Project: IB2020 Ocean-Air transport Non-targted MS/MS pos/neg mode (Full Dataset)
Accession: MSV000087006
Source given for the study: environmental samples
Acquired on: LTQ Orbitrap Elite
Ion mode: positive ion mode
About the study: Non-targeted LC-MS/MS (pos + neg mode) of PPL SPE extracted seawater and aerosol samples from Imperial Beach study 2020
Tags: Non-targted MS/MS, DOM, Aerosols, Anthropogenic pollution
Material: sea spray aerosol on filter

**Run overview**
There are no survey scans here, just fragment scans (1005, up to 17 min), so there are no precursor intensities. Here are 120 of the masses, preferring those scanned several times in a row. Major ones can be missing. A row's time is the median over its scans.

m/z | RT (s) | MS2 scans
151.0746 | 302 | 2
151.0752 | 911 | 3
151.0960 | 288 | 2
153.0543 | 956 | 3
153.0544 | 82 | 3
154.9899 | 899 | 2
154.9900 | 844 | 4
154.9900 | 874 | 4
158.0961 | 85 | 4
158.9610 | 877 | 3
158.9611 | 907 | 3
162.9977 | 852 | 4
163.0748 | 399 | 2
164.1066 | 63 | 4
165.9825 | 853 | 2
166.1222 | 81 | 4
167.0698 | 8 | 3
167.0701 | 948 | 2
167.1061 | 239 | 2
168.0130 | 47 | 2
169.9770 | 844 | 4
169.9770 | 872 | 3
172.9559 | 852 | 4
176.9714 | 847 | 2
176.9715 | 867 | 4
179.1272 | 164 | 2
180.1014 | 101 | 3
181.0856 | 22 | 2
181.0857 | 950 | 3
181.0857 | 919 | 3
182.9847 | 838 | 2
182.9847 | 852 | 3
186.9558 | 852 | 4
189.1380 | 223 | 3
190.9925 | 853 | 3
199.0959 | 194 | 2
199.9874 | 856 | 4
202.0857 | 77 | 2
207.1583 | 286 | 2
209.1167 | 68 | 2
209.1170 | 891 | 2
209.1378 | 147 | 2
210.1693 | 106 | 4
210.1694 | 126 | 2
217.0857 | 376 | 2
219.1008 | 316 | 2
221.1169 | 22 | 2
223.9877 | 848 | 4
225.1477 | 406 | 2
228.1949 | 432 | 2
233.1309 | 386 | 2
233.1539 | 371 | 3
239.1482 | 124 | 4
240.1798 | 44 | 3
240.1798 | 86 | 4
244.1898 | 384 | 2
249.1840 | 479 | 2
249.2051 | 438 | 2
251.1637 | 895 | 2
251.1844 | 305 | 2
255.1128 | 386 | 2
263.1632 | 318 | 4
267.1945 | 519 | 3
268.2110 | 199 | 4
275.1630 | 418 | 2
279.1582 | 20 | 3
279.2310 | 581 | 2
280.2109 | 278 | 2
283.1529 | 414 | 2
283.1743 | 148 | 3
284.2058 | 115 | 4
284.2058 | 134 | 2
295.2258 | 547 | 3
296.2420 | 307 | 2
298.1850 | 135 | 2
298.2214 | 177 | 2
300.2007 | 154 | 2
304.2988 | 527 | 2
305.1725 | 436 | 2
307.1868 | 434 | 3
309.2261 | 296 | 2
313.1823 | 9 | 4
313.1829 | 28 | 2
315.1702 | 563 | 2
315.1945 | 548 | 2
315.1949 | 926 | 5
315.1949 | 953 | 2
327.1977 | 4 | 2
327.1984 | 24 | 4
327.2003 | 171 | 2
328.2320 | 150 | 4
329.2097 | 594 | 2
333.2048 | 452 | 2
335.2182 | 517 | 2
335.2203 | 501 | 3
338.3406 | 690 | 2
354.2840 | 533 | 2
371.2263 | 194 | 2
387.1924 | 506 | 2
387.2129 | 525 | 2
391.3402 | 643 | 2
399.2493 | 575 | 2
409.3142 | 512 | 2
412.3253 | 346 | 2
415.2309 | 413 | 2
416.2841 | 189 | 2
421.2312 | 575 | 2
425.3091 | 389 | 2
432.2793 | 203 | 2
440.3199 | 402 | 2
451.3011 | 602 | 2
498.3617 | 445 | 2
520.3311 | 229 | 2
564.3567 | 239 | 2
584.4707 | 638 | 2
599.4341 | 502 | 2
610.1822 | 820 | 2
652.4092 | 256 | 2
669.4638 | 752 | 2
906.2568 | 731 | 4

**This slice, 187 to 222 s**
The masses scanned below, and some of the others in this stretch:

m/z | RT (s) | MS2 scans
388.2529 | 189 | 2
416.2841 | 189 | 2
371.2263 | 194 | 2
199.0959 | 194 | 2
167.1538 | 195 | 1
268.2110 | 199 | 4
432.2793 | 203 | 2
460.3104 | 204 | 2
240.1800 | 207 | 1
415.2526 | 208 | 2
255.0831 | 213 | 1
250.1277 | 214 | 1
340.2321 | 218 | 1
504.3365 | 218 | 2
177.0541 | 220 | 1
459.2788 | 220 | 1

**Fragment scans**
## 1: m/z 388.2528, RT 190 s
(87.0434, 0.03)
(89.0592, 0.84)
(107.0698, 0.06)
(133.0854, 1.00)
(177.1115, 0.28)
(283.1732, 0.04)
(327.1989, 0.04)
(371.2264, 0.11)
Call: Octaethylene glycol, OCCOCCOCCOCCOCCOCCOCCOCCO; C16H34O9, [M+NH4]+. No standard was run. Likely class: Organooxygen compounds.
Ranked candidates for C16H34O9 [M+NH4]+: Octaethylene glycol, OCCOCCOCCOCCOCCOCCOCCOCCO 90%; not listed 10%
Peak formulas, by exact mass: m/z 89.0592 C4H9O2+ (*CCOCCO); m/z 107.0698 C4H11O3+ (*OCCOCCO); m/z 133.0854 C6H13O3+ (*CCOCCOCCO); m/z 177.1115 C8H17O4+ (*CCOCCOCCOCCO); m/z 371.2264 C16H35O9+

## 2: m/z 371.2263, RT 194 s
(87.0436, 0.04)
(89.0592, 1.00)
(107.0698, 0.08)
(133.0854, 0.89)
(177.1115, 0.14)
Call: Elutes with scan 1, and together they fit one molecule, C16H34O9, as [M+NH4]+ there and [M+H]+ here. [M+H]+ of C16H34O9; best candidate, uncertain: Octaethylene glycol, OCCOCCOCCOCCOCCOCCOCCOCCO. Likely class: Organooxygen compounds.
Ranked candidates for C16H34O9 [M+H]+: Octaethylene glycol, OCCOCCOCCOCCOCCOCCOCCOCCO 57%; not listed 43%
Peak formulas, by exact mass: m/z 87.0436 C4H7O2+; m/z 89.0592 C4H9O2+; m/z 107.0698 C4H11O3+; m/z 133.0854 C6H13O3+; m/z 177.1115 C8H17O4+

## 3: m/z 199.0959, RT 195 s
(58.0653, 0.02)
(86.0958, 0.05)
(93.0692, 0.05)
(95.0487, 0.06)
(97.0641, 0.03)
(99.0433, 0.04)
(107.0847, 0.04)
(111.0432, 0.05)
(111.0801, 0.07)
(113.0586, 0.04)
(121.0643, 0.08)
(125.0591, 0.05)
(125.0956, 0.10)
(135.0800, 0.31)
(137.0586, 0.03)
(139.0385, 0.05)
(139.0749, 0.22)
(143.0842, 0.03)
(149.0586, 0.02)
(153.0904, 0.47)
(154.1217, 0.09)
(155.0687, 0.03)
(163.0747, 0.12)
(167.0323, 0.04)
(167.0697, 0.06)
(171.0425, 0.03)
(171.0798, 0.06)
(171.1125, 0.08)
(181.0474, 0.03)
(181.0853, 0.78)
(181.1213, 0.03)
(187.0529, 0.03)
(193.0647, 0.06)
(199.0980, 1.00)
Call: Losses from the precursor: H2O to 181.0853, CH2O2 to 153.0904, C2H4O2 to 139.0749, CH2O2 + H2O to 135.0800. Low-mass fragments fit 167.0697 C9H11O3+, 153.0904 C9H13O2+, 139.0749 C8H11O2+, 139.0385 C7H7O3+, 135.0800 C9H11O+, 125.0956 C8H13O+, 125.0591 C7H9O2+, 121.0643 C8H9O+, 111.0801 C7H11O+, 111.0432 C6H7O2+, 107.0847 C8H11+, 95.0487 C6H7O+, 93.0692 C7H9+. No confident formula. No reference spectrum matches.

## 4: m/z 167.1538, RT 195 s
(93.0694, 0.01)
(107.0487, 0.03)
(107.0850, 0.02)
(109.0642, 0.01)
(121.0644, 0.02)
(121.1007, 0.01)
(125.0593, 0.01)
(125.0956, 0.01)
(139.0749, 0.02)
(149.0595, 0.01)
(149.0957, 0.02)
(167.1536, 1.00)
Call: Ion formula C10H19N2+; adduct and structure open. This scan alone may not settle the call.

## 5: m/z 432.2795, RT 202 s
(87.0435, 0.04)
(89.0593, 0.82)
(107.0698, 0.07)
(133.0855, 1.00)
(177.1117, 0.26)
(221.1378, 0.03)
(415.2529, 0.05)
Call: [M+NH4]+ of C18H38O10, probably Nonaethylene glycol, OCCOCCOCCOCCOCCOCCOCCOCCOCCO.
Ranked candidates for C18H38O10 [M+NH4]+: Nonaethylene glycol, OCCOCCOCCOCCOCCOCCOCCOCCOCCO 88%; not listed 12%
Peak formulas, by exact mass: m/z 87.0435 C4H7O2+; m/z 89.0593 C4H9O2+ (*CCOCCO); m/z 107.0698 C4H11O3+ (*OCCOCCO); m/z 133.0855 C6H13O3+ (*CCOCCOCCO); m/z 177.1117 C8H17O4+ (*CCOCCOCCOCCO); m/z 415.2529 C18H39O10+

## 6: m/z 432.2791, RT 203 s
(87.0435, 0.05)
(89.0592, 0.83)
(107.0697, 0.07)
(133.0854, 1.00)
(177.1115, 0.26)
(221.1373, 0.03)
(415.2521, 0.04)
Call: [M+NH4]+ of C18H38O10, probably Nonaethylene glycol, OCCOCCOCCOCCOCCOCCOCCOCCOCCO. Likely class: Organooxygen compounds.
Ranked candidates for C18H38O10 [M+NH4]+: Nonaethylene glycol, OCCOCCOCCOCCOCCOCCOCCOCCOCCO 88%; not listed 12%
Peak formulas, by exact mass: m/z 87.0435 C4H7O2+; m/z 89.0592 C4H9O2+ (*CCOCCO); m/z 107.0697 C4H11O3+ (*OCCOCCO); m/z 133.0854 C6H13O3+ (*CCOCCOCCO); m/z 177.1115 C8H17O4+ (*CCOCCOCCOCCO); m/z 415.2521 C18H39O10+

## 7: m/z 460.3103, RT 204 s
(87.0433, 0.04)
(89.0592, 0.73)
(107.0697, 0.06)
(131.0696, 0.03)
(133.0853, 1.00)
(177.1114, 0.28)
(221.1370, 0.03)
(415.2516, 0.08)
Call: [M+NH4]+ of C20H42O10; best candidate, uncertain: PEG-10EO, CCOCCOCCOCCOCCOCCOCCOCCOCCOCCO. Likely class: Organooxygen compounds.
Ranked candidates for C20H42O10 [M+NH4]+: PEG-10EO, CCOCCOCCOCCOCCOCCOCCOCCOCCOCCO 54%; not listed 46%
Peak formulas, by exact mass: m/z 89.0592 C4H9O2+; m/z 107.0697 C4H11O3+; m/z 133.0853 C6H13O3+; m/z 177.1114 C8H17O4+; m/z 415.2516 C18H39O10+

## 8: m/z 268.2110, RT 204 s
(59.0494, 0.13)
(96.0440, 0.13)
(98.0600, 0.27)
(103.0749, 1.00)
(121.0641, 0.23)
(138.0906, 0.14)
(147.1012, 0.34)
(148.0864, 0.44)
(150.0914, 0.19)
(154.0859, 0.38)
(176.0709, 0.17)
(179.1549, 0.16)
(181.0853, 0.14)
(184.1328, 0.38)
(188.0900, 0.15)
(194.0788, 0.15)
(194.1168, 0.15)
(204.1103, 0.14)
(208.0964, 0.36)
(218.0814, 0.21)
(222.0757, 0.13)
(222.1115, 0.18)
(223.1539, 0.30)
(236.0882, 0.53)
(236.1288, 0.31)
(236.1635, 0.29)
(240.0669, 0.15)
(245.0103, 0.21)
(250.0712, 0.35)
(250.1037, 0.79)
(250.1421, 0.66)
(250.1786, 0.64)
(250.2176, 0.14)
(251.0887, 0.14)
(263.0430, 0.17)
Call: Ion formula C12H30NO5+; adduct and structure open. This scan alone may not settle the call.

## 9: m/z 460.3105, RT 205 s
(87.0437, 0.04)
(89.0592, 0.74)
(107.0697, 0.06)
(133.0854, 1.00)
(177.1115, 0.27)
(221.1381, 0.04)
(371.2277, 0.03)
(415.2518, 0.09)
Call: [M+NH4]+ of C20H42O10; best candidate, uncertain: PEG-10EO, CCOCCOCCOCCOCCOCCOCCOCCOCCOCCO. Likely class: Organooxygen compounds.
Ranked candidates for C20H42O10 [M+NH4]+: PEG-10EO, CCOCCOCCOCCOCCOCCOCCOCCOCCOCCO 54%; not listed 46%
Peak formulas, by exact mass: m/z 89.0592 C4H9O2+; m/z 107.0697 C4H11O3+; m/z 133.0854 C6H13O3+; m/z 177.1115 C8H17O4+; m/z 415.2518 C18H39O10+

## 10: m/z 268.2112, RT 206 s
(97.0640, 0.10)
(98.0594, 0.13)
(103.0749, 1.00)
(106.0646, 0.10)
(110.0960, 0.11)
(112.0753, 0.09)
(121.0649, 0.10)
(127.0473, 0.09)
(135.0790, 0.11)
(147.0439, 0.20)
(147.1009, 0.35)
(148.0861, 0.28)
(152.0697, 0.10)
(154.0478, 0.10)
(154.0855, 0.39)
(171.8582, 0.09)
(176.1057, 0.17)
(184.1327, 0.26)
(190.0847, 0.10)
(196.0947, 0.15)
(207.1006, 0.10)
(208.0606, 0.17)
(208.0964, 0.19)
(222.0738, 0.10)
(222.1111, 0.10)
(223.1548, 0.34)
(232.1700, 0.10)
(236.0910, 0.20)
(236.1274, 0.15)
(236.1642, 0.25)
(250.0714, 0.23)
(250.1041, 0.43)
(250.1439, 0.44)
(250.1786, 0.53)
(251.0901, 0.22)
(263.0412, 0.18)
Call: No confident formula. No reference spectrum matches.

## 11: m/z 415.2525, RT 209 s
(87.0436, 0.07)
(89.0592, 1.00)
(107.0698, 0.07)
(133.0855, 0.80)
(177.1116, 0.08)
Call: [M+H]+ of C18H38O10; best candidate, uncertain: Nonaethylene glycol, OCCOCCOCCOCCOCCOCCOCCOCCOCCO. Likely class: Organooxygen compounds.
Ranked candidates for C18H38O10 [M+H]+: Nonaethylene glycol, OCCOCCOCCOCCOCCOCCOCCOCCOCCO 59%; not listed 41%
Peak formulas, by exact mass: m/z 87.0436 C4H7O2+; m/z 89.0592 C4H9O2+; m/z 107.0698 C4H11O3+; m/z 133.0855 C6H13O3+; m/z 177.1116 C8H17O4+

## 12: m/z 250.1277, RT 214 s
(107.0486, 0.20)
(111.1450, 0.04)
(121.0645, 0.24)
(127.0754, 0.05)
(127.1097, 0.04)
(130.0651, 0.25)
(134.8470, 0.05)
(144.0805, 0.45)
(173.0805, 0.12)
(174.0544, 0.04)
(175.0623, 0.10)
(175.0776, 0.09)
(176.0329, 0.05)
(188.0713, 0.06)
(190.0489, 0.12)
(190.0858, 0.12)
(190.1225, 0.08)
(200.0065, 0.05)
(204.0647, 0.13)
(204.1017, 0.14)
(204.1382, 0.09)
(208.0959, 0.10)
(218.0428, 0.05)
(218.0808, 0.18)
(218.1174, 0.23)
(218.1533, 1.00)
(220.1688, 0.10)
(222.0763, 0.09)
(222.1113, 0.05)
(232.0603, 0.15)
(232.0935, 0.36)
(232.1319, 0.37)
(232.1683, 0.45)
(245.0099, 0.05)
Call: Ion formula C10H20NO6+; adduct and structure open. This scan alone may not settle the call.

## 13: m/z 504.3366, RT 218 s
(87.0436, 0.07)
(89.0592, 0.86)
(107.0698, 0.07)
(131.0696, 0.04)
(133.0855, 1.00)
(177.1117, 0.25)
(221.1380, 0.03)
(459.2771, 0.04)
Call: [M+NH4]+ of C22H46O11; best candidate, uncertain: CCOCCOCCOCCOCCOCCOCCOCCOCCOCCOCCO. Likely class: Organooxygen compounds.
Ranked candidates for C22H46O11 [M+NH4]+: CCOCCOCCOCCOCCOCCOCCOCCOCCOCCOCCO 64%; OCCOCCOCCOCCOCCCCOCCOCCOCCOCCOCCO 3%; not listed 33%
Peak formulas, by exact mass: m/z 87.0436 C4H7O2+; m/z 89.0592 C4H9O2+; m/z 107.0698 C4H11O3+; m/z 131.0696 C6H11O3+; m/z 133.0855 C6H13O3+; m/z 177.1117 C8H17O4+; m/z 459.2771 C20H43O11+

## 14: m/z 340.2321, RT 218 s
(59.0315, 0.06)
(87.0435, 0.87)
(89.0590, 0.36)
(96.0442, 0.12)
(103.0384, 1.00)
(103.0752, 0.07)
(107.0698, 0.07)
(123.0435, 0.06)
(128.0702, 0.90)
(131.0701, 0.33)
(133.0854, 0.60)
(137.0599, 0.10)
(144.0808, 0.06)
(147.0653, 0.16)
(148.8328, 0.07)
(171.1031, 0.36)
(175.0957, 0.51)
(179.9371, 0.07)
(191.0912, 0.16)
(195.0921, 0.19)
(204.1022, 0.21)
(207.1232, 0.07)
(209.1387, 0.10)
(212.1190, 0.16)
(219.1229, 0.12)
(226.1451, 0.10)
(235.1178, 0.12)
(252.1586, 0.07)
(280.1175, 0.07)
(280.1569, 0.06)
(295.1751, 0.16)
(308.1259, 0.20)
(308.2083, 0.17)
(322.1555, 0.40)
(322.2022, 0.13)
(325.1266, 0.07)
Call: Best ion formula, uncertain: C15H34NO7+.
Peak formulas, by exact mass: m/z 87.0435 C4H7O2+; m/z 89.0590 C4H9O2+; m/z 103.0384 C4H7O3+; m/z 103.0752 C5H11O2+; m/z 107.0698 C4H11O3+; m/z 123.0435 C7H7O2+; m/z 131.0701 C6H11O3+; m/z 133.0854 C6H13O3+; m/z 137.0599 C8H9O2+; m/z 147.0653 C6H11O4+; m/z 171.1031 C12H13N+•; m/z 175.0957 C8H15O4+; m/z 252.1586 C14H22NO3+

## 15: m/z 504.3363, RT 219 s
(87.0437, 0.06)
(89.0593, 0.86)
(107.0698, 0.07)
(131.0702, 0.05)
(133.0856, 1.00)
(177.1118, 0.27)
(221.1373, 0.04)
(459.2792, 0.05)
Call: [M+NH4]+ of C22H46O11; best candidate, uncertain: CCOCCOCCOCCOCCOCCOCCOCCOCCOCCOCCO. Likely class: Organooxygen compounds.
Ranked candidates for C22H46O11 [M+NH4]+: CCOCCOCCOCCOCCOCCOCCOCCOCCOCCOCCO 64%; OCCOCCOCCOCCOCCCCOCCOCCOCCOCCOCCO 3%; not listed 33%
Peak formulas, by exact mass: m/z 87.0437 C4H7O2+; m/z 89.0593 C4H9O2+; m/z 107.0698 C4H11O3+; m/z 131.0702 C6H11O3+; m/z 133.0856 C6H13O3+; m/z 177.1118 C8H17O4+

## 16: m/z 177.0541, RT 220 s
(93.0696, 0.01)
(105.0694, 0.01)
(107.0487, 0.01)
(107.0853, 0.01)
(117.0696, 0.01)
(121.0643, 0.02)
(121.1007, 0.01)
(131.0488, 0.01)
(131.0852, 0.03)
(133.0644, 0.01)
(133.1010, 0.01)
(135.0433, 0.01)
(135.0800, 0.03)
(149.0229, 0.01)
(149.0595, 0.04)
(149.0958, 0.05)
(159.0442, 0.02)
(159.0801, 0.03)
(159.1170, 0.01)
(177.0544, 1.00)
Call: Best ion formula, uncertain: C10H9O3+. This spectrum alone may not be enough to confirm it.

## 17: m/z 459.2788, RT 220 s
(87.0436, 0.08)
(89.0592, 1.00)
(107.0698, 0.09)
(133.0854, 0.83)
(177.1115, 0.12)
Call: [M+H]+ of C20H42O11, probably decaethylene glycol, OCCOCCOCCOCCOCCOCCOCCOCCOCCOCCO.
Ranked candidates for C20H42O11 [M+H]+: decaethylene glycol, OCCOCCOCCOCCOCCOCCOCCOCCOCCOCCO 72%; not listed 28%
Peak formulas, by exact mass: m/z 87.0436 C4H7O2+; m/z 89.0592 C4H9O2+ (*CCOCCO); m/z 107.0698 C4H11O3+ (*OCCOCCO); m/z 133.0854 C6H13O3+ (*CCOCCOCCO); m/z 177.1115 C8H17O4+ (*CCOCCOCCOCCO)

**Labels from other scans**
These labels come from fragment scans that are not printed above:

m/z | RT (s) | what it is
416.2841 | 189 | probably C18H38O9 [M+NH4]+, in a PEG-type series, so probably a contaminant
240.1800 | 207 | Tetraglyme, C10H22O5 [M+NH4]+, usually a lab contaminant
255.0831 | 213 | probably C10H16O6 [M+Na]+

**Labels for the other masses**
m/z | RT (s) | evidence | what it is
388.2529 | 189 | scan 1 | Octaethylene glycol, C16H34O9 [M+NH4]+, usually a lab contaminant
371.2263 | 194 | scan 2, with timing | probably [M+H]+ of the molecule that gives 388.2529 (Octaethylene glycol), usually a lab contaminant
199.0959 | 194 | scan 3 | unassigned
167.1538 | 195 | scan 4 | probably C10H19N2+
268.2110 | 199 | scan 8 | probably C12H30NO5+
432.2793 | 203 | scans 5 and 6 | likely Nonaethylene glycol, C18H38O10 [M+NH4]+, usually a lab contaminant
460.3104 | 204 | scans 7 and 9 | tentatively PEG-10EO, C20H42O10 [M+NH4]+, usually a lab contaminant
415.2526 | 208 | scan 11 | tentatively Nonaethylene glycol, C18H38O10 [M+H]+, usually a lab contaminant
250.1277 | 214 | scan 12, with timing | probably [M+NH4]+ of the molecule that gives 255.0831 (C10H16O6)
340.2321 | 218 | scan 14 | tentatively C15H34NO7+
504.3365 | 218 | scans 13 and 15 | tentatively CCOCCOCCOCCOCCOCCOCCOCCOCCOCCOCCO, C22H46O11 [M+NH4]+, usually a lab contaminant
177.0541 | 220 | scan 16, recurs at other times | tentatively C10H9O3+ (perhaps background, or a peak's tail)
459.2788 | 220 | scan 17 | likely decaethylene glycol, C20H42O11 [M+H]+, usually a lab contaminant

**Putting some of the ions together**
- At 189 s, 2 masses probably come from one molecule, Octaethylene glycol (C16H34O9), usually a lab contaminant: 388.2529 [M+NH4]+ and 371.2263 [M+H]+.
- At 213 s, 2 masses probably come from one molecule, C10H16O6: 255.0831 [M+Na]+ and 250.1277 [M+NH4]+.